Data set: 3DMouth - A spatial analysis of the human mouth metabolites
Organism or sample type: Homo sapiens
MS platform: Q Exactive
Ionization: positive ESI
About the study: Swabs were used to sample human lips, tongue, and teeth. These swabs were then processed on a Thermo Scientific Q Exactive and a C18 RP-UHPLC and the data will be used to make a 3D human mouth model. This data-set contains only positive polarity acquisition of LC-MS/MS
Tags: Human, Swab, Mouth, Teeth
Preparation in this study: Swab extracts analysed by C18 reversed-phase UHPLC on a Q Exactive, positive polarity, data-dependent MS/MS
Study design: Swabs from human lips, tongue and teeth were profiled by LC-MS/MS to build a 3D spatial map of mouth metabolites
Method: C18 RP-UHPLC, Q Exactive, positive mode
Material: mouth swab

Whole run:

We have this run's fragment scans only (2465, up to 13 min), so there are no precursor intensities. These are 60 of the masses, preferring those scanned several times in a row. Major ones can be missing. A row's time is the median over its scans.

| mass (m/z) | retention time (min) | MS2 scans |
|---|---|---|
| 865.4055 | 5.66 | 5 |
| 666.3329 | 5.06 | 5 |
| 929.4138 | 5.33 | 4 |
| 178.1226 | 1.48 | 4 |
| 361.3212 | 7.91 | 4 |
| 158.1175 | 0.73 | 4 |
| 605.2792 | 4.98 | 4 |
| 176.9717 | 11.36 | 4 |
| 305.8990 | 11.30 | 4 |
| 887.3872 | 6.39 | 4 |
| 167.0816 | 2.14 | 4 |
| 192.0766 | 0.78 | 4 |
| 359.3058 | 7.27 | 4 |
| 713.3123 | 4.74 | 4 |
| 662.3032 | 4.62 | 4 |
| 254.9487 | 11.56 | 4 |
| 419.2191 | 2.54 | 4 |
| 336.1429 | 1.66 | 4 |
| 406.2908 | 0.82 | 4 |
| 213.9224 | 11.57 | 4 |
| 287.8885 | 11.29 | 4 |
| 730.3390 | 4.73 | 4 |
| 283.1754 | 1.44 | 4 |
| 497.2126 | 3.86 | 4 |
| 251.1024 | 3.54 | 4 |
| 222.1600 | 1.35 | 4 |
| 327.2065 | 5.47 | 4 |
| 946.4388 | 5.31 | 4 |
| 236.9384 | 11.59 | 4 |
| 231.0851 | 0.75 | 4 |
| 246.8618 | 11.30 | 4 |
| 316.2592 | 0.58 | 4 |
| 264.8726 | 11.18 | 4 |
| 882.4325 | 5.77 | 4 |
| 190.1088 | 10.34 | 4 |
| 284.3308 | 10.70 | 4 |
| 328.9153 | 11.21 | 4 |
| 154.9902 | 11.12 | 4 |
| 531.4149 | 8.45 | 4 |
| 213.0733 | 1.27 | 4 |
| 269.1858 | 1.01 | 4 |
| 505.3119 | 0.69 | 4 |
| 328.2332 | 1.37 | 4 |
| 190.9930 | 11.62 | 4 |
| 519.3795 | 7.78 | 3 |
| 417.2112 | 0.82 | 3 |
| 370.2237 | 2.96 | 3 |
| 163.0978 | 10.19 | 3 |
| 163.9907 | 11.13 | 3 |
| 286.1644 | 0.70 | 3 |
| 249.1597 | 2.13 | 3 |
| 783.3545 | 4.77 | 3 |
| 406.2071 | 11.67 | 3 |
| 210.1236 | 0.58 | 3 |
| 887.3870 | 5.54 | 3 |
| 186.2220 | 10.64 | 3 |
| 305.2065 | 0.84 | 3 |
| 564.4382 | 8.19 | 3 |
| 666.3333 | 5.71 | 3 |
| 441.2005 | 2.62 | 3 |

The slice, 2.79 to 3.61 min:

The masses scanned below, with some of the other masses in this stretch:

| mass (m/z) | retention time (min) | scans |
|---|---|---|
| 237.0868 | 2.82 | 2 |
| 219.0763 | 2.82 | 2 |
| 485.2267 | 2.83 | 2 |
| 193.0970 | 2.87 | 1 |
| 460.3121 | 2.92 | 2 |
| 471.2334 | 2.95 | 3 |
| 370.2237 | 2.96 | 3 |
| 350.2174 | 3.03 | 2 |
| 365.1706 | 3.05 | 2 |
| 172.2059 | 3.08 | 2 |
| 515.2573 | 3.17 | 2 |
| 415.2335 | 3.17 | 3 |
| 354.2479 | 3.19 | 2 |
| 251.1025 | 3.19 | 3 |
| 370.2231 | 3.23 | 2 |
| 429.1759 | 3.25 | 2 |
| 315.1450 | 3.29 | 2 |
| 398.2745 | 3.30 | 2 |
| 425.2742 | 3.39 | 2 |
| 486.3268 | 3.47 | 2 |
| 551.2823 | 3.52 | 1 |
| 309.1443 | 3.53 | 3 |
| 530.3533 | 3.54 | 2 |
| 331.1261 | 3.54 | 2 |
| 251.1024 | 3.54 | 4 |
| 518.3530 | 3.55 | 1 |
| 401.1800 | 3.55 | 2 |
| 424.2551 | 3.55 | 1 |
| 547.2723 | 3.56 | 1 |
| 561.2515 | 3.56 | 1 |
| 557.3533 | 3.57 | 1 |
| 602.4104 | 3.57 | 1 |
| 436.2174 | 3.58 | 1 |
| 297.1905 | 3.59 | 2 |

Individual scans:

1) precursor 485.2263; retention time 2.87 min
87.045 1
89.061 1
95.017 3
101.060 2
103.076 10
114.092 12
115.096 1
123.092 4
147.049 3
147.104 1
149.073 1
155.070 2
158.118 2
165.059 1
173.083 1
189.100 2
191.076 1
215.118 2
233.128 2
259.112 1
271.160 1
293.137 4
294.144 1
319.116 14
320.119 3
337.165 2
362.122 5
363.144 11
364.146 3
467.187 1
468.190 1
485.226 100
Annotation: C25H30N6NaO3+; most likely C25H30N6O3 as [M+Na]+. No structure assigned. A better scan would help confirm this. (p = 0.72).
Fragment ions: 87.045 = C4H7O2+; 101.060 = C5H9O2+; 103.076 = C5H11O2+; 114.092 = C6H12NO+; 123.092 = C7H11N2+; 147.104 = C7H15O3+; 149.073 = C8H9N2O+; 158.118 = C8H16NO2+; 319.116 = C16H16N4NaO2+; 362.122 = C17H17N5NaO3+; 485.226 = precursor

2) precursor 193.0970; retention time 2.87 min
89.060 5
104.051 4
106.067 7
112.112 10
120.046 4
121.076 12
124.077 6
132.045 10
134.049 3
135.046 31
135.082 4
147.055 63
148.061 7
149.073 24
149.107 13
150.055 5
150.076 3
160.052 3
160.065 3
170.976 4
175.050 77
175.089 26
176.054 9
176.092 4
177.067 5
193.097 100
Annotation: Best ion formula, uncertain: C10H13N2O2+. (p = 0.88).
Fragment ions: 104.051 = C7H6N+; 106.067 = C7H8N+; 120.046 = C7H6NO+; 121.076 = C7H9N2+; 124.077 = C7H10NO+; 132.045 = C8H6NO+; 135.046 = C8H7O2+; 135.082 = C9H11O+; 147.055 = C8H7N2O+; 149.073 = C8H9N2O+; 149.107 = C9H13N2+; 150.055 = C8H8NO2+; 177.067 = C9H9N2O2+; 193.097 = precursor

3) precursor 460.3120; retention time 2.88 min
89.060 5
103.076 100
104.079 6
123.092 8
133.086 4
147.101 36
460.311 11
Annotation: Tentatively COCCOCCOCCOCCOCCOCCOCCOCCOCCOC (C20H42O10, [M+NH4]+). (p = 0.65). Class: Organooxygen compounds.
Fragment ions: 89.060 = C4H9O2+; 103.076 = C5H11O2+; 133.086 = C6H13O3+; 147.101 = C7H15O3+; 460.311 = precursor
Possible structures for C20H42O10 [M+NH4]+ (probability): COCCOCCOCCOCCOCCOCCOCCOCCOCCOC: 65%; not listed: 35%

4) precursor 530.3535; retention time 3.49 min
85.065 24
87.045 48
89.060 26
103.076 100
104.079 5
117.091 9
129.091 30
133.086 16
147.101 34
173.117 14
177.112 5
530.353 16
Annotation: Tentatively C=CCOCCOCCOCCOCCOCCOCCOCCOCCOCCOCCOC (C24H48O11, [M+NH4]+). (p = 0.53). Class: Organooxygen compounds.
Fragment ions: 85.065 = C5H9O+; 87.045 = C4H7O2+; 89.060 = C4H9O2+; 103.076 = C5H11O2+; 117.091 = C6H13O2+; 129.091 = C7H13O2+; 133.086 = C6H13O3+; 147.101 = C7H15O3+; 173.117 = C9H17O3+; 177.112 = C8H17O4+; 530.353 = precursor
Possible structures for C24H48O11 [M+NH4]+ (probability): C=CCOCCOCCOCCOCCOCCOCCOCCOCCOCCOCCOC: 53%; C=COCCCOCCOCCOCCOCCOCCOCCOCCOCCOCCOC: 3%; not listed: 44%

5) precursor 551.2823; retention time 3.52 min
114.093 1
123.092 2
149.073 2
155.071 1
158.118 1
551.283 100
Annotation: Comes out with scan 4, and together they fit one molecule, C24H48O11, as [M+NH4]+ there and [M+K]+ here. The ion is then C24H48KO11+.

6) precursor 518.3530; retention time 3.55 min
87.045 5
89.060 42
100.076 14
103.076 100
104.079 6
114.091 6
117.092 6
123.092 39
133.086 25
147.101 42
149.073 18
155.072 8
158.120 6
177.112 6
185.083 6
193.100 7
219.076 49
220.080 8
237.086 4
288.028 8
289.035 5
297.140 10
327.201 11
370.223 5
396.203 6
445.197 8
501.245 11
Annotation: Best ion formula, uncertain: C23H52NO11+. (p = 0.76).
Fragment ions: 87.045 = C4H7O2+; 89.060 = C4H9O2+; 103.076 = C5H11O2+; 117.092 = C6H13O2+; 133.086 = C6H13O3+; 147.101 = C7H15O3+; 177.112 = C8H17O4+; 193.100 = C15H13+; 327.201 = C14H31O8+

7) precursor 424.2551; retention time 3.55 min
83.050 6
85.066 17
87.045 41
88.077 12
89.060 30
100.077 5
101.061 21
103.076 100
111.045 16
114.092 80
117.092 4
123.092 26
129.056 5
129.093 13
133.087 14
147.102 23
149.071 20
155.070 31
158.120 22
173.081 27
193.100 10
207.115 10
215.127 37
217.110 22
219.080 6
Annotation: Best ion formula, uncertain: C19H38NO9+. This spectrum alone may not be enough to confirm it. (p = 0.54).
Fragment ions: 83.050 = C5H7O+; 85.066 = C5H9O+; 87.045 = C4H7O2+; 89.060 = C4H9O2+; 101.061 = C5H9O2+; 103.076 = C5H11O2+; 111.045 = C6H7O2+; 117.092 = C6H13O2+; 129.056 = C6H9O3+; 129.093 = C7H13O2+; 133.087 = C6H13O3+; 147.102 = C7H15O3+; 215.127 = C11H19O4+; 219.080 = C16H11O+

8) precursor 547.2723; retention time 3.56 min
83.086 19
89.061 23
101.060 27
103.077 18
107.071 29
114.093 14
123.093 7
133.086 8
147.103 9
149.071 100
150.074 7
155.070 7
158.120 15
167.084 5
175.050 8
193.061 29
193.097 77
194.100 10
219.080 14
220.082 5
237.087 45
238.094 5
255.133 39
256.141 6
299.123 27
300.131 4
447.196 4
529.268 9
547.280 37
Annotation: Composition C24H44NaO12+; not identified further. Another ion of the same compound would help confirm this.

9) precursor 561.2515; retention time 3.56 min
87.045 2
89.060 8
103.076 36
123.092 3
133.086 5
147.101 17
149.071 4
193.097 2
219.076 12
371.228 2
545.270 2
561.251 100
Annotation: C24H42NaO13+; most likely C24H42O13 as [M+Na]+. No structure assigned. (p = 0.86). Class: Carboxylic acids and derivatives. Another ion of the same compound would help confirm this.
Fragment ions: 87.045 = C4H7O2+; 89.060 = C4H9O2+; 103.076 = C5H11O2+; 133.086 = C6H13O3+; 147.101 = C7H15O3+; 371.228 = C16H35O9+; 561.251 = precursor

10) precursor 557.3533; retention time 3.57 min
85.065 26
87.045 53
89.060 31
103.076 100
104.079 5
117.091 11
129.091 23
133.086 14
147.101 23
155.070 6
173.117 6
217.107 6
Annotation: Tentatively C=CCOCCOCCOCCOCCOCCOCCOCCOCCOCCOCCOCCOC (C26H52O12, [M+H]+). (p = 0.61). Class: Organooxygen compounds.
Fragment ions: 85.065 = C5H9O+; 87.045 = C4H7O2+; 89.060 = C4H9O2+; 103.076 = C5H11O2+; 117.091 = C6H13O2+; 129.091 = C7H13O2+; 133.086 = C6H13O3+; 147.101 = C7H15O3+; 173.117 = C9H17O3+; 217.107 = C10H17O5+
Possible structures for C26H52O12 [M+H]+ (probability): C=CCOCCOCCOCCOCCOCCOCCOCCOCCOCCOCCOCCOC: 61%; COCCOCCOCCOCCOCCOCCOCCOCCOCCOCCOC1CCCCO1: 6%; C=COCCCOCCOCCOCCOCCOCCOCCOCCOCCOCCOCCOC: 3%; not listed: 30%

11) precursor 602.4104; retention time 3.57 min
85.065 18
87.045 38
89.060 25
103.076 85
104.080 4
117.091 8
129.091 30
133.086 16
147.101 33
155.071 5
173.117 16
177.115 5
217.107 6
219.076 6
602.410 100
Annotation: Best ion formula, uncertain: C28H60NO12+. (p = 0.60).
Fragment ions: 85.065 = C5H9O+; 87.045 = C4H7O2+; 89.060 = C4H9O2+; 103.076 = C5H11O2+; 117.091 = C6H13O2+; 129.091 = C7H13O2+; 133.086 = C6H13O3+; 147.101 = C7H15O3+; 173.117 = C9H17O3+; 217.107 = C10H17O5+; 602.410 = precursor
Possible structures for C28H56O12 [M+NH4]+ (probability): C=CCOCCOCCOCCOCCOCCOCCOCCOCCOCCOCCOCCOC(C)C: 11%; not listed: 89%

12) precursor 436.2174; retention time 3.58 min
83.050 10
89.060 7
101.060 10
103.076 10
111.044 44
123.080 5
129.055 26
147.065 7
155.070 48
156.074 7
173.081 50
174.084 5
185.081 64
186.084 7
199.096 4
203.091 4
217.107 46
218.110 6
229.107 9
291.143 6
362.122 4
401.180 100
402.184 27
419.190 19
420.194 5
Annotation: C19H34NO10+; most likely C19H30O10 as [M+NH4]+. No structure assigned. (p = 0.87).
Fragment ions: 83.050 = C5H7O+; 89.060 = C4H9O2+; 101.060 = C5H9O2+; 103.076 = C5H11O2+; 111.044 = C6H7O2+; 123.080 = C8H11O+; 129.055 = C6H9O3+; 147.065 = C6H11O4+; 185.081 = C9H13O4+; 199.096 = C10H15O4+; 203.091 = C9H15O5+; 217.107 = C10H17O5+; 229.107 = C11H17O5+; 291.143 = C13H23O7+; 401.180 = C19H29O9+; 419.190 = C19H31O10+

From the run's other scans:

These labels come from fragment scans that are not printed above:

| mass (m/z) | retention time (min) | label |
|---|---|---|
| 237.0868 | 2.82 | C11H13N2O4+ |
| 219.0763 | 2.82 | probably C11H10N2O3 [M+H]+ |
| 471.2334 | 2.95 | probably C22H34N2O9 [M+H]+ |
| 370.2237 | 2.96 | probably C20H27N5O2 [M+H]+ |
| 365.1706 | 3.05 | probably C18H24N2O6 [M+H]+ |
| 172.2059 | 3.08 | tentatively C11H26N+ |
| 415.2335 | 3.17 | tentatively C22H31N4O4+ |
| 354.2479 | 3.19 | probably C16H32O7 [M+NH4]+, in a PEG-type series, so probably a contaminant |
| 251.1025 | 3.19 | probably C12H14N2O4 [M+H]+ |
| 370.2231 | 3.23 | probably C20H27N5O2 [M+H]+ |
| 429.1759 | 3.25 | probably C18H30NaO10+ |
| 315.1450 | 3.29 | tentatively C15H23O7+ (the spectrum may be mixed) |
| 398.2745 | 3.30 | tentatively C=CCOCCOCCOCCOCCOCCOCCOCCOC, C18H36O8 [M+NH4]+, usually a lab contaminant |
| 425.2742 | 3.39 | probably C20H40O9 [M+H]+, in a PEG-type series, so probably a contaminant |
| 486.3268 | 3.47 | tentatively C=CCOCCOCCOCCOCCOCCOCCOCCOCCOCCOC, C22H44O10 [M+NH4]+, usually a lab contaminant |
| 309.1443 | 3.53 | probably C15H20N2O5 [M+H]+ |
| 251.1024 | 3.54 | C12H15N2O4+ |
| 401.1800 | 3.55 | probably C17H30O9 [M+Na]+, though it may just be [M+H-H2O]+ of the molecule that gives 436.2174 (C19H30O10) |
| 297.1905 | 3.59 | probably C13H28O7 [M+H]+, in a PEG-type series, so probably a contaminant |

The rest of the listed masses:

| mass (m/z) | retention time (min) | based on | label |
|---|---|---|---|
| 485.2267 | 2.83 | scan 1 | probably C25H30N6O3 [M+Na]+ |
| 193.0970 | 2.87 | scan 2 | tentatively C10H13N2O2+ |
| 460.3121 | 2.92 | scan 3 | tentatively COCCOCCOCCOCCOCCOCCOCCOCCOCCOC, C20H42O10 [M+NH4]+, usually a lab contaminant |
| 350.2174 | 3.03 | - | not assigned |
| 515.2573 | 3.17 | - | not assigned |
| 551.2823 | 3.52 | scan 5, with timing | probably [M+K]+ of the molecule that gives 530.3533 (tentatively C=CCOCCOCCOCCOCCOCCOCCOCCOCCOCCOCCOC), usually a lab contaminant |
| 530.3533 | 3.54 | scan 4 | tentatively C=CCOCCOCCOCCOCCOCCOCCOCCOCCOCCOCCOC, C24H48O11 [M+NH4]+, usually a lab contaminant |
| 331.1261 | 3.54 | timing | probably [M+Na]+ of the molecule that gives 309.1443 (C15H20N2O5) |
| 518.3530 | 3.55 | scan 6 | tentatively C23H52NO11+ |
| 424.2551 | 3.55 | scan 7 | tentatively C19H38NO9+ |
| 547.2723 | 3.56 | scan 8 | probably C24H44NaO12+ |
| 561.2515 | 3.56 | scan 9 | probably C24H42O13 [M+Na]+ |
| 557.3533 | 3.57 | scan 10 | tentatively C=CCOCCOCCOCCOCCOCCOCCOCCOCCOCCOCCOCCOC, C26H52O12 [M+H]+, usually a lab contaminant |
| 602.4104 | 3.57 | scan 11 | tentatively C28H60NO12+, in a PEG-type series, so probably a contaminant |
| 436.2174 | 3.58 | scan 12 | probably C19H30O10 [M+NH4]+ |

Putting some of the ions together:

- At 3.53 min, 2 masses probably come from one molecule, C15H20N2O5: 309.1443 [M+H]+ and 331.1261 [M+Na]+.
- At 3.54 min, 2 masses probably come from one molecule, tentatively C=CCOCCOCCOCCOCCOCCOCCOCCOCCOCCOCCOC (C24H48O11), usually a lab contaminant: 530.3533 [M+NH4]+ and 551.2823 [M+K]+.